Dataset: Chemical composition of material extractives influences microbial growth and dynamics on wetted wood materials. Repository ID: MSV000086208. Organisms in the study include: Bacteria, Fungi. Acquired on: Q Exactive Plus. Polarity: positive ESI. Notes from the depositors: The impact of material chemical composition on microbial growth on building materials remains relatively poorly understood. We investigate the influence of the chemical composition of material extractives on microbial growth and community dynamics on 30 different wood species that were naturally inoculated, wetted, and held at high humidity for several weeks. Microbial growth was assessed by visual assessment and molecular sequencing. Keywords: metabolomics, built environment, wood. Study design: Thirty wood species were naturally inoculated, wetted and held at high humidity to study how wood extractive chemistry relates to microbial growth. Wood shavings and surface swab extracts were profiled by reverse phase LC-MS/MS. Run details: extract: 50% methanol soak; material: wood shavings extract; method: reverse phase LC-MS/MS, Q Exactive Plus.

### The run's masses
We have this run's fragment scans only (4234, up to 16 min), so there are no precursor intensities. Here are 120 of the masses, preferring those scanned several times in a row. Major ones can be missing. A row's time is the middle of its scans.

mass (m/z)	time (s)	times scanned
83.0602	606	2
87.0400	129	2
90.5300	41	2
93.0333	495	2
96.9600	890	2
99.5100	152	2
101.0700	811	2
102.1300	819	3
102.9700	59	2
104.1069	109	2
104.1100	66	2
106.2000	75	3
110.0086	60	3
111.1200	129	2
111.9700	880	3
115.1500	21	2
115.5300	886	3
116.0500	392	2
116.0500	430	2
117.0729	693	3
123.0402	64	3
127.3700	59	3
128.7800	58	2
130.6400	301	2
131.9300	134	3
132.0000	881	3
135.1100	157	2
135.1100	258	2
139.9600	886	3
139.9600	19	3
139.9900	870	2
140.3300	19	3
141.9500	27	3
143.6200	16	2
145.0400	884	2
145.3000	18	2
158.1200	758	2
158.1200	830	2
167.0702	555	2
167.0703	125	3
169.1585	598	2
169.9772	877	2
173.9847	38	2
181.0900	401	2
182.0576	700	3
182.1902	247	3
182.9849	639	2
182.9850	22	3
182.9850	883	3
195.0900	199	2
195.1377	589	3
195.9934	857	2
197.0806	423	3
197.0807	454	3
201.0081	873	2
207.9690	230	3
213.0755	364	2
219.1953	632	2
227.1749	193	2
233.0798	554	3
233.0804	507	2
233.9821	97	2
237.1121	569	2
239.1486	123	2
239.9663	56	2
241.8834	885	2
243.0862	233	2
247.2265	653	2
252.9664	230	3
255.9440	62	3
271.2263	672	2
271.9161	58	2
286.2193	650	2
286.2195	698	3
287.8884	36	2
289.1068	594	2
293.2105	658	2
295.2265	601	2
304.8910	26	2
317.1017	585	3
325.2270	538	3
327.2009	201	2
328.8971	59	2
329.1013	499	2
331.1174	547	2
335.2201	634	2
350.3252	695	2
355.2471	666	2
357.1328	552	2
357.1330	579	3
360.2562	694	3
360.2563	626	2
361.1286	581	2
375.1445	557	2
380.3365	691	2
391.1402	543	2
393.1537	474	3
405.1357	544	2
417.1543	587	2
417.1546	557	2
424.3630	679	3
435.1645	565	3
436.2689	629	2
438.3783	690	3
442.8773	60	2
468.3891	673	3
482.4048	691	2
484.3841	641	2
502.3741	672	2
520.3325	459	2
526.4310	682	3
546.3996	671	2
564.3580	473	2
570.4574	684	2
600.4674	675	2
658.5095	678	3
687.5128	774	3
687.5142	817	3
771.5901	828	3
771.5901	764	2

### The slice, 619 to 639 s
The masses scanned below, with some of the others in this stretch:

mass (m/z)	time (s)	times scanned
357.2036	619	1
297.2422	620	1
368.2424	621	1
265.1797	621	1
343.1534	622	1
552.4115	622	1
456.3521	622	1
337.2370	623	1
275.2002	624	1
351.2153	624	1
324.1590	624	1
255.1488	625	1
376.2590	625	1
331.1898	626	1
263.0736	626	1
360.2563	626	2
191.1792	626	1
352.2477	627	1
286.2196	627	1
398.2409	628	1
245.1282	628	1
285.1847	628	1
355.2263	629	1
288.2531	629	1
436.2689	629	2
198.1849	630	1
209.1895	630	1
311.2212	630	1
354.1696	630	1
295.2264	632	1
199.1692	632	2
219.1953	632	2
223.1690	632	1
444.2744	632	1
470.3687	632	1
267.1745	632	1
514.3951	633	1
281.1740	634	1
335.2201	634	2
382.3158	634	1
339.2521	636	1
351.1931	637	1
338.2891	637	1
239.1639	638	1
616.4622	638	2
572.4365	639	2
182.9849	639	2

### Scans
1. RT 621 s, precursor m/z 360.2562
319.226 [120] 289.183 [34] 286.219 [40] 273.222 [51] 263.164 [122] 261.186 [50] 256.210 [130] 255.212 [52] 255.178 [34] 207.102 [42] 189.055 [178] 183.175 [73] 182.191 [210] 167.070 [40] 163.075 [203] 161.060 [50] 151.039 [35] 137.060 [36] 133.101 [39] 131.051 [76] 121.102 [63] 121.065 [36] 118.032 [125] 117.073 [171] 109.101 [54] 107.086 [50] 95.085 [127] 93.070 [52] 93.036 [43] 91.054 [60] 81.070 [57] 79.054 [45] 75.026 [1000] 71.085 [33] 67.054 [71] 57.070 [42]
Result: Tentative formulas, best first: C19H38NO3S+, score 0.64. The first would be C19H37NO3S as [M+H]+. Assuming C19H38NO3S+: assigned product ions: 273.222 C19H29O+, 261.186 C14H29O2S+, 256.210 C15H30NS+, 183.175 C12H23O+, 182.191 C12H24N+, 163.075 C10H11O2+, 131.051 C6H11OS+, 121.102 C9H13+, 118.032 C4H8NOS+, 117.073 C6H13S+, 109.101 C8H13+, 107.086 C8H11+, 95.085 C7H11+, 93.070 C7H9+, 93.036 C3H9OS+, 91.054 C7H7+, 81.070 C6H9+, 79.054 C6H7+, 75.026 C3H7S+, 67.054 C5H7+, 57.070 C4H9+. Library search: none.

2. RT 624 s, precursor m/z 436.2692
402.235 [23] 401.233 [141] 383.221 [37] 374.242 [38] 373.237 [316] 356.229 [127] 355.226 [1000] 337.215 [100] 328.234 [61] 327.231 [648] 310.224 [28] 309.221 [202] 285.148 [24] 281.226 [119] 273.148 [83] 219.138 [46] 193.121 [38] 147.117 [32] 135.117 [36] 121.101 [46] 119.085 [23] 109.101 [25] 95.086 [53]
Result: Tentatively CC(C)C1=CC23CCC4C(C)(C(=O)O)CCCC4(C)C2CC1C(C(=O)O)C3C(=O)O or a related isomer (C24H34O6, [M+NH4]+).
Possible structures for C24H34O6 [M+NH4]+ (probability): CC(C)C1=CC23CCC4C(C)(C(=O)O)CCCC4(C)C2CC1C(C(=O)O)C3C(=O)O: 0.36; CC(C)C1=CC23CCC4C(C)(C(=O)O)CCCC4(C)C2CC1C(OC=O)C3C(=O)O: 0.06; CC(C)C12C=C3C(CC4C(C)(C(=O)O)CCCC4(C)C3CC1)C(C(=O)O)C2C(=O)O: 0.04; other: 0.54
Peak assignments: 401.233 C24H33O5+; 373.237 C23H33O4+; 355.226 C23H31O3+; 337.215 C23H29O2+; 327.231 C22H31O2+; 309.221 C22H29O+; 281.226 C21H29+; 273.148 C17H21O3+; 219.138 C14H19O2+; 121.101 C9H13+; 95.086 C7H11+

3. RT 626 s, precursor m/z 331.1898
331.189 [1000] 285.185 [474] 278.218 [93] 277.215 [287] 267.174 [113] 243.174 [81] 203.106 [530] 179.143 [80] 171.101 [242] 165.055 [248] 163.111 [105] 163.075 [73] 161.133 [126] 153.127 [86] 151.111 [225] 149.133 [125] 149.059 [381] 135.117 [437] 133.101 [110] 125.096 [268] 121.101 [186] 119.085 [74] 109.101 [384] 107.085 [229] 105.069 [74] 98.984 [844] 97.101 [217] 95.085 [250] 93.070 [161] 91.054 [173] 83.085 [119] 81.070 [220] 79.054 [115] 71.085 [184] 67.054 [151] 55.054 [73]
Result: Ion formula C20H27O4+; adduct and structure open.
Peak assignments: 331.189 C20H27O4+ (precursor); 285.185 C19H25O2+; 267.174 C19H23O+; 243.174 C17H23O+; 203.106 C13H15O2+; 179.143 C12H19O+; 171.101 C9H15O3+; 165.055 C9H9O3+; 163.111 C11H15O+; 163.075 C10H11O2+; 161.133 C12H17+; 153.127 C10H17O+; 151.111 C10H15O+; 149.133 C11H17+; 149.059 C9H9O2+; 135.117 C10H15+; 133.101 C10H13+; 125.096 C8H13O+; 121.101 C9H13+; 119.085 C9H11+; 109.101 C8H13+; 107.085 C8H11+; 105.069 C8H9+; 97.101 C7H13+; 95.085 C7H11+; 93.070 C7H9+; 91.054 C7H7+; 83.085 C6H11+; 81.070 C6H9+; 79.054 C6H7+; 71.085 C5H11+; 67.054 C5H7+; 55.054 C4H7+

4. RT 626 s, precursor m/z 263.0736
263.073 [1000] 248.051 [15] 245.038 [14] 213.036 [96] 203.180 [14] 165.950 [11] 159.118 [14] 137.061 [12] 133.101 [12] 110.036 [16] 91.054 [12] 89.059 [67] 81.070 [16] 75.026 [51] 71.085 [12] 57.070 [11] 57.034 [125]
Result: Tentative formulas, best first: C14H15O3S+, score 0.84. Assuming C14H15O3S+: peaks explained: 213.036 C13H9OS+, 159.118 C12H15+, 137.061 C8H9O2+, 133.101 C10H13+, 91.054 C7H7+, 81.070 C6H9+, 75.026 C3H7S+, 57.070 C4H9+, 57.034 C3H5O+. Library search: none.

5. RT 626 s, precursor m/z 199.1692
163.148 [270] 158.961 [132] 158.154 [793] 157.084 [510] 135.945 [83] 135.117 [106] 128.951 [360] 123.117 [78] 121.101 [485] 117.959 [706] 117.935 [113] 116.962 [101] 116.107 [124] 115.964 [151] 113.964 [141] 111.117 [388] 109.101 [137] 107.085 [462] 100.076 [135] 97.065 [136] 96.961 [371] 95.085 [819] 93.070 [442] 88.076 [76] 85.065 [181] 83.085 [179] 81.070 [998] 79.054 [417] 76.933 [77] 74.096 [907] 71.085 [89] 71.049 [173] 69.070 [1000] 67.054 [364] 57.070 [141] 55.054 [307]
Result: C12H23O2+; most likely C12H22O2 as [M+H]+. No structure assigned.
Peak assignments: 163.148 C12H19+; 135.117 C10H15+; 123.117 C9H15+; 121.101 C9H13+; 111.117 C8H15+; 109.101 C8H13+; 107.085 C8H11+; 97.065 C6H9O+; 95.085 C7H11+; 93.070 C7H9+; 85.065 C5H9O+; 83.085 C6H11+; 81.070 C6H9+; 79.054 C6H7+; 71.085 C5H11+; 71.049 C4H7O+; 69.070 C5H9+; 67.054 C5H7+; 57.070 C4H9+; 55.054 C4H7+

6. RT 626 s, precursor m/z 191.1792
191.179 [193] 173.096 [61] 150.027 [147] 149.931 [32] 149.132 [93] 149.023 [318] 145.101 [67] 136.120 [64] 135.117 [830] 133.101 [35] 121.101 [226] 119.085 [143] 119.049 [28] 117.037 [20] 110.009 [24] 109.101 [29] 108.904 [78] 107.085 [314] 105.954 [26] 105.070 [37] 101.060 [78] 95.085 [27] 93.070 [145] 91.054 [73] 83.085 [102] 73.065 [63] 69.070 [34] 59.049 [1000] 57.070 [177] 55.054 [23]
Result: Ion formula probably C14H23+. May be an in-source fragment.
Peak assignments: 191.179 C14H23+ (precursor); 149.132 C11H17+; 135.117 C10H15+; 121.101 C9H13+; 119.085 C9H11+; 107.085 C8H11+; 93.070 C7H9+; 91.054 C7H7+; 83.085 C6H11+; 57.070 C4H9+

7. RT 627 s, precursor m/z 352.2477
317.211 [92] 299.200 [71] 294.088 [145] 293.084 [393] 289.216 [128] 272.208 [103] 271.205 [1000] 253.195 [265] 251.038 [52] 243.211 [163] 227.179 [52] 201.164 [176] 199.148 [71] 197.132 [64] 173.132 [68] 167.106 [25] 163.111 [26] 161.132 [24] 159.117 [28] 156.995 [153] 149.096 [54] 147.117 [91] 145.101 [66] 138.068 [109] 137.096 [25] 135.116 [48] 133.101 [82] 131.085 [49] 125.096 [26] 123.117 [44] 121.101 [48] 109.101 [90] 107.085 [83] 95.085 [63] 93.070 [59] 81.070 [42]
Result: C20H34NO4+; most likely C20H30O4 as [M+NH4]+. No structure assigned.
Possible structures for C20H30O4 [M+NH4]+ (probability): CC12CCC3(C1)C(=O)CC1C(C)(C(=O)O)CCCC1(C)C3C(O)C2: 0.06; CC12CCOC1C1C(=O)CC3C(C)(C(=O)O)CCCC3(C)C1CC2: 0.05; other: 0.89
Peak assignments: 317.211 C20H29O3+; 299.200 C20H27O2+; 289.216 C19H29O2+; 271.205 C19H27O+; 253.195 C19H25+; 243.211 C18H27+; 227.179 C17H23+; 201.164 C15H21+; 173.132 C13H17+; 149.096 C10H13O+; 147.117 C11H15+; 145.101 C11H13+; 135.116 C10H15+; 133.101 C10H13+; 131.085 C10H11+; 123.117 C9H15+; 121.101 C9H13+; 109.101 C8H13+; 107.085 C8H11+; 95.085 C7H11+; 93.070 C7H9+; 81.070 C6H9+

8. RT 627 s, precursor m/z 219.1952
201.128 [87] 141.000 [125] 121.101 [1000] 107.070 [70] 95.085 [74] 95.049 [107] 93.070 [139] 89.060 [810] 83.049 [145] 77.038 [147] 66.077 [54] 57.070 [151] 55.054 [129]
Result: C12H27O3+; most likely C12H26O3 as [M+H]+. No structure assigned.
Possible structures for C12H26O3 [M+H]+ (probability): 8,8-Dimethoxy-2,6-dimethyl-2-octanol, COC(CC(C)CCCC(C)(C)O)OC: 0.20; other: 0.80
Peak assignments: 121.101 C9H13+; 107.070 C4H11O3+; 95.085 C7H11+; 93.070 C7H9+; 83.049 C5H7O+; 57.070 C4H9+; 55.054 C4H7+

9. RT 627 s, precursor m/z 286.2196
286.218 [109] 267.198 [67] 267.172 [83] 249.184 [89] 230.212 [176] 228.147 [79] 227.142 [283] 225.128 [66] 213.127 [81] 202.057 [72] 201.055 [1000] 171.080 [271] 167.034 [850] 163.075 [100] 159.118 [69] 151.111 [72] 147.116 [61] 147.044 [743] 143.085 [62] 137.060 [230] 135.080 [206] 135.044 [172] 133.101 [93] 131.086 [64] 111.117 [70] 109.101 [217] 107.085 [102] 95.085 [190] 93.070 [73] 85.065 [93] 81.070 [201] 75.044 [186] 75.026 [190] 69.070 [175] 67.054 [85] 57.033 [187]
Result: Ion formula probably C12H32NO6+. This ion alone may not settle the call.

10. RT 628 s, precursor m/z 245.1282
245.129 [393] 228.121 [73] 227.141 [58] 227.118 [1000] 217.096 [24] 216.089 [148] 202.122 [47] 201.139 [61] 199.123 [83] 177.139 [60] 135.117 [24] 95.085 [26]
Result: Ion formula C14H17N2O2+; adduct and structure open.
Peak assignments: 245.129 C14H17N2O2+ (precursor); 227.118 C14H15N2O+; 202.122 C13H16NO+; 201.139 C13H17N2+; 199.123 C13H15N2+

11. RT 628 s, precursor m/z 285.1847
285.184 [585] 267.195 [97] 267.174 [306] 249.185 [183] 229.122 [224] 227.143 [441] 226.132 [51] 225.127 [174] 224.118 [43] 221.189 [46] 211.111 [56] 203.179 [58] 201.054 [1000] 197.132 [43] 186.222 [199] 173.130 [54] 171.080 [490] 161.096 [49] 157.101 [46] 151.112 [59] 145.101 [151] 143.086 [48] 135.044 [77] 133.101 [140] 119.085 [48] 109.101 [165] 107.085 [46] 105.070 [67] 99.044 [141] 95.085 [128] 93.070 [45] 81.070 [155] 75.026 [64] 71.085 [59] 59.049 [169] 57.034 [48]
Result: Ion formula C19H25O2+; adduct and structure open.
Possible structures for C19H24O2 [M+H]+ (probability): Methyltrienolone, CC1(O)CCC2C3CCC4=CC(=O)CCC4=C3C=CC21C: 0.16; Androsta-4,6-diene-3,17-dione, CC12CCC3C(C=CC4=CC(=O)CCC43C)C1CCC2=O: 0.04; other: 0.80
Peak assignments: 285.184 C19H25O2+ (precursor); 267.174 C19H23O+; 229.122 C15H17O2+; 227.143 C16H19O+; 225.127 C16H17O+; 211.111 C15H15O+; 203.179 C15H23+; 197.132 C15H17+; 171.080 C12H11O+; 161.096 C11H13O+; 157.101 C12H13+; 151.112 C10H15O+; 145.101 C11H13+; 143.086 C11H11+; 135.044 C8H7O2+; 133.101 C10H13+; 119.085 C9H11+; 109.101 C8H13+; 107.085 C8H11+; 105.070 C8H9+; 99.044 C5H7O2+; 95.085 C7H11+; 93.070 C7H9+; 81.070 C6H9+; 71.085 C5H11+; 59.049 C3H7O+; 57.034 C3H5O+

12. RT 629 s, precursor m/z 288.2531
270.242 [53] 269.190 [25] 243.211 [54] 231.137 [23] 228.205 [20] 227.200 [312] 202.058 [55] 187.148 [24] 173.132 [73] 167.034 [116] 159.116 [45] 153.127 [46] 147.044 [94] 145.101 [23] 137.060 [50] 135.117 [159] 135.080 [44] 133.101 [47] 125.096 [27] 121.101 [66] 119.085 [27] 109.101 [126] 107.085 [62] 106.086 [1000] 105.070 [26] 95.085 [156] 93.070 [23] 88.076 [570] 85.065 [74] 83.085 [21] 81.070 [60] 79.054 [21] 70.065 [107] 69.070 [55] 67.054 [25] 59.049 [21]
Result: Formula C16H33NO3, ion [M+H]+. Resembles Lauryl diethanolamide (CCCCCCCCCCCC(=O)N(CCO)CCO) but not peak for peak; possibly an isomer. Branching and double-bond position are not determined by this spectrum. Class: Lipids and lipid-like molecules > Fatty Acyls.
Peak assignments: 270.242 C16H32NO2+; 227.200 C14H27O2+; 109.101 C8H13+; 106.086 C4H12NO2+; 95.085 C7H11+; 88.076 C4H10NO+; 83.085 C6H11+; 81.070 C6H9+; 70.065 C4H8N+; 67.054 C5H7+

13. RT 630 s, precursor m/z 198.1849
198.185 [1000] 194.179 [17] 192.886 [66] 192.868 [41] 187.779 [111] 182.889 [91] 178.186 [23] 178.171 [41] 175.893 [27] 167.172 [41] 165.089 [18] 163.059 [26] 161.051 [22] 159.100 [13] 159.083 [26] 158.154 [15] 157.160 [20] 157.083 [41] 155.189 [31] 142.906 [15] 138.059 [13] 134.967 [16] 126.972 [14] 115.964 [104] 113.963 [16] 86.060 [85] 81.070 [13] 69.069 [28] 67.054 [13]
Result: Ion formula probably C12H24NO+. The call may need more than this one scan.

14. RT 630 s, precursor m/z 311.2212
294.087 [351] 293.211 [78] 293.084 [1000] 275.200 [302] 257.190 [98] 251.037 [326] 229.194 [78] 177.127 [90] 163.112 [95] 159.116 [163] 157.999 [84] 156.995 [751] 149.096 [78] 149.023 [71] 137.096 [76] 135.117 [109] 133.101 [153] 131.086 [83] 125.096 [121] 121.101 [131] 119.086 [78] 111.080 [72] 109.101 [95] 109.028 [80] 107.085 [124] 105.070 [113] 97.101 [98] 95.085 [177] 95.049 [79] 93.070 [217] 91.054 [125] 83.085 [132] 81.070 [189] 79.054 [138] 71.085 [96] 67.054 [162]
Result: Ion formula C18H31O4+; adduct and structure open. Much of the strong signal is not assigned to this ion.

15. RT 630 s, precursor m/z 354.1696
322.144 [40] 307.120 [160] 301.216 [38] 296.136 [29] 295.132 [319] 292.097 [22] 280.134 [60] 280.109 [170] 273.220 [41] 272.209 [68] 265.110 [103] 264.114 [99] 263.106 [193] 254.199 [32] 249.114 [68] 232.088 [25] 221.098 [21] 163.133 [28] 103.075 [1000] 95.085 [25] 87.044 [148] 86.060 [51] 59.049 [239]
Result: Ion formula C21H24NO4+; adduct and structure open. Likely class: Aporphines.
Peak assignments: 295.132 C19H19O3+; 280.134 C18H18NO2+; 263.106 C18H15O2+; 103.075 C5H11O2+; 87.044 C4H7O2+; 86.060 C4H8NO+; 59.049 C3H7O+

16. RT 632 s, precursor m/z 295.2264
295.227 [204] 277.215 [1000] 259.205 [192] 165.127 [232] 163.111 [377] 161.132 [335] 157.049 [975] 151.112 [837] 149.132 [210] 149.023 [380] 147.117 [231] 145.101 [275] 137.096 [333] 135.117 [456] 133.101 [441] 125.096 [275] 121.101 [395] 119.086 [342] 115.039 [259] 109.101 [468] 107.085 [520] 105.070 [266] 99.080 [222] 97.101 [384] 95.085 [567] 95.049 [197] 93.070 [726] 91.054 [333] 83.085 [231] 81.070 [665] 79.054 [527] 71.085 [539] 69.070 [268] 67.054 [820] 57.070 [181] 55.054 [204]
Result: Ion formula C18H31O3+; adduct and structure open. Likely class: Fatty Acyls.
Peak assignments: 295.227 C18H31O3+ (precursor); 277.215 C18H29O2+; 259.205 C18H27O+; 165.127 C11H17O+; 163.111 C11H15O+; 161.132 C12H17+; 151.112 C10H15O+; 149.132 C11H17+; 147.117 C11H15+; 145.101 C11H13+; 137.096 C9H13O+; 135.117 C10H15+; 133.101 C10H13+; 125.096 C8H13O+; 121.101 C9H13+; 119.086 C9H11+; 115.039 C5H7O3+; 109.101 C8H13+; 107.085 C8H11+; 105.070 C8H9+; 99.080 C6H11O+; 97.101 C7H13+; 95.085 C7H11+; 95.049 C6H7O+; 93.070 C7H9+; 91.054 C7H7+; 83.085 C6H11+; 81.070 C6H9+; 79.054 C6H7+; 71.085 C5H11+; 69.070 C5H9+; 67.054 C5H7+; 57.070 C4H9+; 55.054 C4H7+

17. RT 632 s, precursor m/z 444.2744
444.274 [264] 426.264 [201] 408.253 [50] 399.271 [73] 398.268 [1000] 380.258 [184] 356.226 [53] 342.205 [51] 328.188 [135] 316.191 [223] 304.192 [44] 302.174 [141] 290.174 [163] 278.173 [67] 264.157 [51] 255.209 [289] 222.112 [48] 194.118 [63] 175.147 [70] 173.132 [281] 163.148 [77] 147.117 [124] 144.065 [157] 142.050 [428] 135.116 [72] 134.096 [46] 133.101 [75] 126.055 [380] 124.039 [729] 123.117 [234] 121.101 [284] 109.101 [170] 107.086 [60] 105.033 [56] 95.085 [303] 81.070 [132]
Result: [M+H]+ of C26H37NO5; best candidate, uncertain: CC(C)C1=CC23CCC4C(C)(C(=O)O)CCCC4(C)C2CC1C1C(=O)N(CCO)C(=O)C13.
Possible structures for C26H37NO5 [M+H]+ (probability): CC(C)C1=CC23CCC4C(C)(C(=O)O)CCCC4(C)C2CC1C1C(=O)N(CCO)C(=O)C13: 0.51; other: 0.49
Peak assignments: 444.274 C26H38NO5+ (precursor); 426.264 C26H36NO4+; 408.253 C26H34NO3+; 398.268 C25H36NO3+; 380.258 C25H34NO2+; 342.205 C21H28NO3+; 328.188 C20H26NO3+; 316.191 C19H26NO3+; 304.192 C18H26NO3+; 302.174 C18H24NO3+; 290.174 C17H24NO3+; 278.173 C16H24NO3+; 264.157 C15H22NO3+; 255.209 C19H27+; 222.112 C12H16NO3+; 194.118 C11H16NO2+; 175.147 C13H19+; 173.132 C13H17+; 163.148 C12H19+; 147.117 C11H15+; 144.065 C6H10NO3+; 142.050 C6H8NO3+; 135.116 C10H15+; 134.096 C9H12N+; 133.101 C10H13+; 126.055 C6H8NO2+; 124.039 C6H6NO2+; 123.117 C9H15+; 121.101 C9H13+; 109.101 C8H13+; 107.086 C8H11+; 105.033 C7H5O+; 95.085 C7H11+; 81.070 C6H9+

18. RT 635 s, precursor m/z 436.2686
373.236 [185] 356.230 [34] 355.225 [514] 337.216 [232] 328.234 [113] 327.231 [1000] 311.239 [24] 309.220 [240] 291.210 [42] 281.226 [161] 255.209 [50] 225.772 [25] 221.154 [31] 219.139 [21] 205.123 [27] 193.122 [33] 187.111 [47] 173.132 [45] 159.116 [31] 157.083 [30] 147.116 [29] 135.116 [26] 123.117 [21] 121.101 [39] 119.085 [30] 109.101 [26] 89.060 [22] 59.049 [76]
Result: C24H38NO6+; most likely C24H34O6 as [M+NH4]+. No structure assigned.
Possible structures for C24H34O6 [M+NH4]+ (probability): CC(C)C1=CC23CCC4C(C)(C(=O)O)CCCC4(C)C2CC1C(C(=O)O)C3C(=O)O: 0.41; CC(C)C1=CC23CCC4C(C)(C(=O)O)CCCC4(C)C2CC1C(OC=O)C3C(=O)O: 0.11; CC(C)C12C=C3C(CC4C(C)(C(=O)O)CCCC4(C)C3CC1)C(C(=O)O)C2C(=O)O: 0.07; CC(C)C1=CC23CCC4C(C)(C(=O)O)CCCC4(C)C2CC1C(OC=O)C3OC=O: 0.04; O=C(O)C1(CCCCCc2cc(O)c(O)cc2CCCCCC2(C(=O)O)CC2)CC1: 0.03; other: 0.34
Peak assignments: 373.236 C23H33O4+; 355.225 C23H31O3+; 337.216 C23H29O2+; 327.231 C22H31O2+; 309.220 C22H29O+; 291.210 C22H27+; 281.226 C21H29+; 255.209 C19H27+; 187.111 C13H15O+; 173.132 C13H17+; 59.049 C3H7O+

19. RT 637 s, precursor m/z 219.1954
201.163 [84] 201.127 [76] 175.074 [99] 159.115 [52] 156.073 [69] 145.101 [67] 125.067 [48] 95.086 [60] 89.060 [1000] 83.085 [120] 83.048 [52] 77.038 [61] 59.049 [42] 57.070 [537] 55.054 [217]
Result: C12H27O3+; most likely C12H26O3 as [M+H]+. No structure assigned. Likely class: Organooxygen compounds.
Peak assignments: 95.086 C7H11+; 83.085 C6H11+; 83.048 C5H7O+; 59.049 C3H7O+; 57.070 C4H9+; 55.054 C4H7+

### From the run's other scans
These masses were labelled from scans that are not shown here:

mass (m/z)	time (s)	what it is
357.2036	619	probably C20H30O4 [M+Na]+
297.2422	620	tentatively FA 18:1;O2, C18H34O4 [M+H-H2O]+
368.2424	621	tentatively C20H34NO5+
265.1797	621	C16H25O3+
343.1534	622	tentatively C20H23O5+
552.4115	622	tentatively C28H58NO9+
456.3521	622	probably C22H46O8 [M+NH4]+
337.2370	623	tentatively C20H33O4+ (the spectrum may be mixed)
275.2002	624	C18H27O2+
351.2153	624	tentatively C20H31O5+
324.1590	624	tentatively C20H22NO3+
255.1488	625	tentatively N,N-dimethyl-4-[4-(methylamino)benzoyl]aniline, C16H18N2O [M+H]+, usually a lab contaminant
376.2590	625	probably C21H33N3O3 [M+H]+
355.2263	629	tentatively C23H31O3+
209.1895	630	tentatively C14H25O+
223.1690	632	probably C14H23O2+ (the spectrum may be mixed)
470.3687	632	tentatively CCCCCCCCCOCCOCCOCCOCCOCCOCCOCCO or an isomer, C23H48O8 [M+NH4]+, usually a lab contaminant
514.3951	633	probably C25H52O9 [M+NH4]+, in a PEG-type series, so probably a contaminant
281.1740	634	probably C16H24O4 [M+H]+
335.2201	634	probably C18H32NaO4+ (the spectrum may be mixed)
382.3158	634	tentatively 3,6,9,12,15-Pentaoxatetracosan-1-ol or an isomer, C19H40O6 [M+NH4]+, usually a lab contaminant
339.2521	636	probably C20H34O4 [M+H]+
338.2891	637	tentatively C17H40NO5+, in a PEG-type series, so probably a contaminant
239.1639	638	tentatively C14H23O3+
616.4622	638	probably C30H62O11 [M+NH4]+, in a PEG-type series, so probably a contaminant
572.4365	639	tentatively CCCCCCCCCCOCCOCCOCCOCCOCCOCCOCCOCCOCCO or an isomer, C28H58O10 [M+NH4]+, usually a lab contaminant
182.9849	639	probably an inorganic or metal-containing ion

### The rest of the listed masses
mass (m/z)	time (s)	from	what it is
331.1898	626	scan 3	C20H27O4+
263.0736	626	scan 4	unknown
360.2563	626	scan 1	unknown
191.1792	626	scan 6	tentatively C14H23+
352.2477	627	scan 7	probably C20H30O4 [M+NH4]+
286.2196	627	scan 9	tentatively C12H32NO6+
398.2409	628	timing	probably [M+Na]+ of the molecule that gives 376.2590 (C21H33N3O3)
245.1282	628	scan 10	C14H17N2O2+
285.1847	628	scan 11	C19H25O2+
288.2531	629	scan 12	tentatively Lauryl diethanolamide or an isomer, C16H33NO3 [M+H]+, usually a lab contaminant
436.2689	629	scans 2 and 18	tentatively CC(C)C1=CC23CCC4C(C)(C(=O)O)CCCC4(C)C2CC1C(C(=O)O)C3C(=O)O or an isomer, C24H34O6 [M+NH4]+
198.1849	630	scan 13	tentatively C12H24NO+
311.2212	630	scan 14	probably C18H31O4+ (the spectrum may be mixed)
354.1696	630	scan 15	C21H24NO4+
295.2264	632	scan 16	C18H31O3+
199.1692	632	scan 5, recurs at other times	probably C12H22O2 [M+H]+ (perhaps background, or a peak's tail)
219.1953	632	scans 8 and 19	probably C12H26O3 [M+H]+
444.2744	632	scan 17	tentatively CC(C)C1=CC23CCC4C(C)(C(=O)O)CCCC4(C)C2CC1C1C(=O)N(CCO)C(=O)C13, C26H37NO5 [M+H]+
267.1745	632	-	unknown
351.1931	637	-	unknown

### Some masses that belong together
- At 625 s, 2 masses probably come from one molecule, C21H33N3O3: 376.2590 [M+H]+ and 398.2409 [M+Na]+.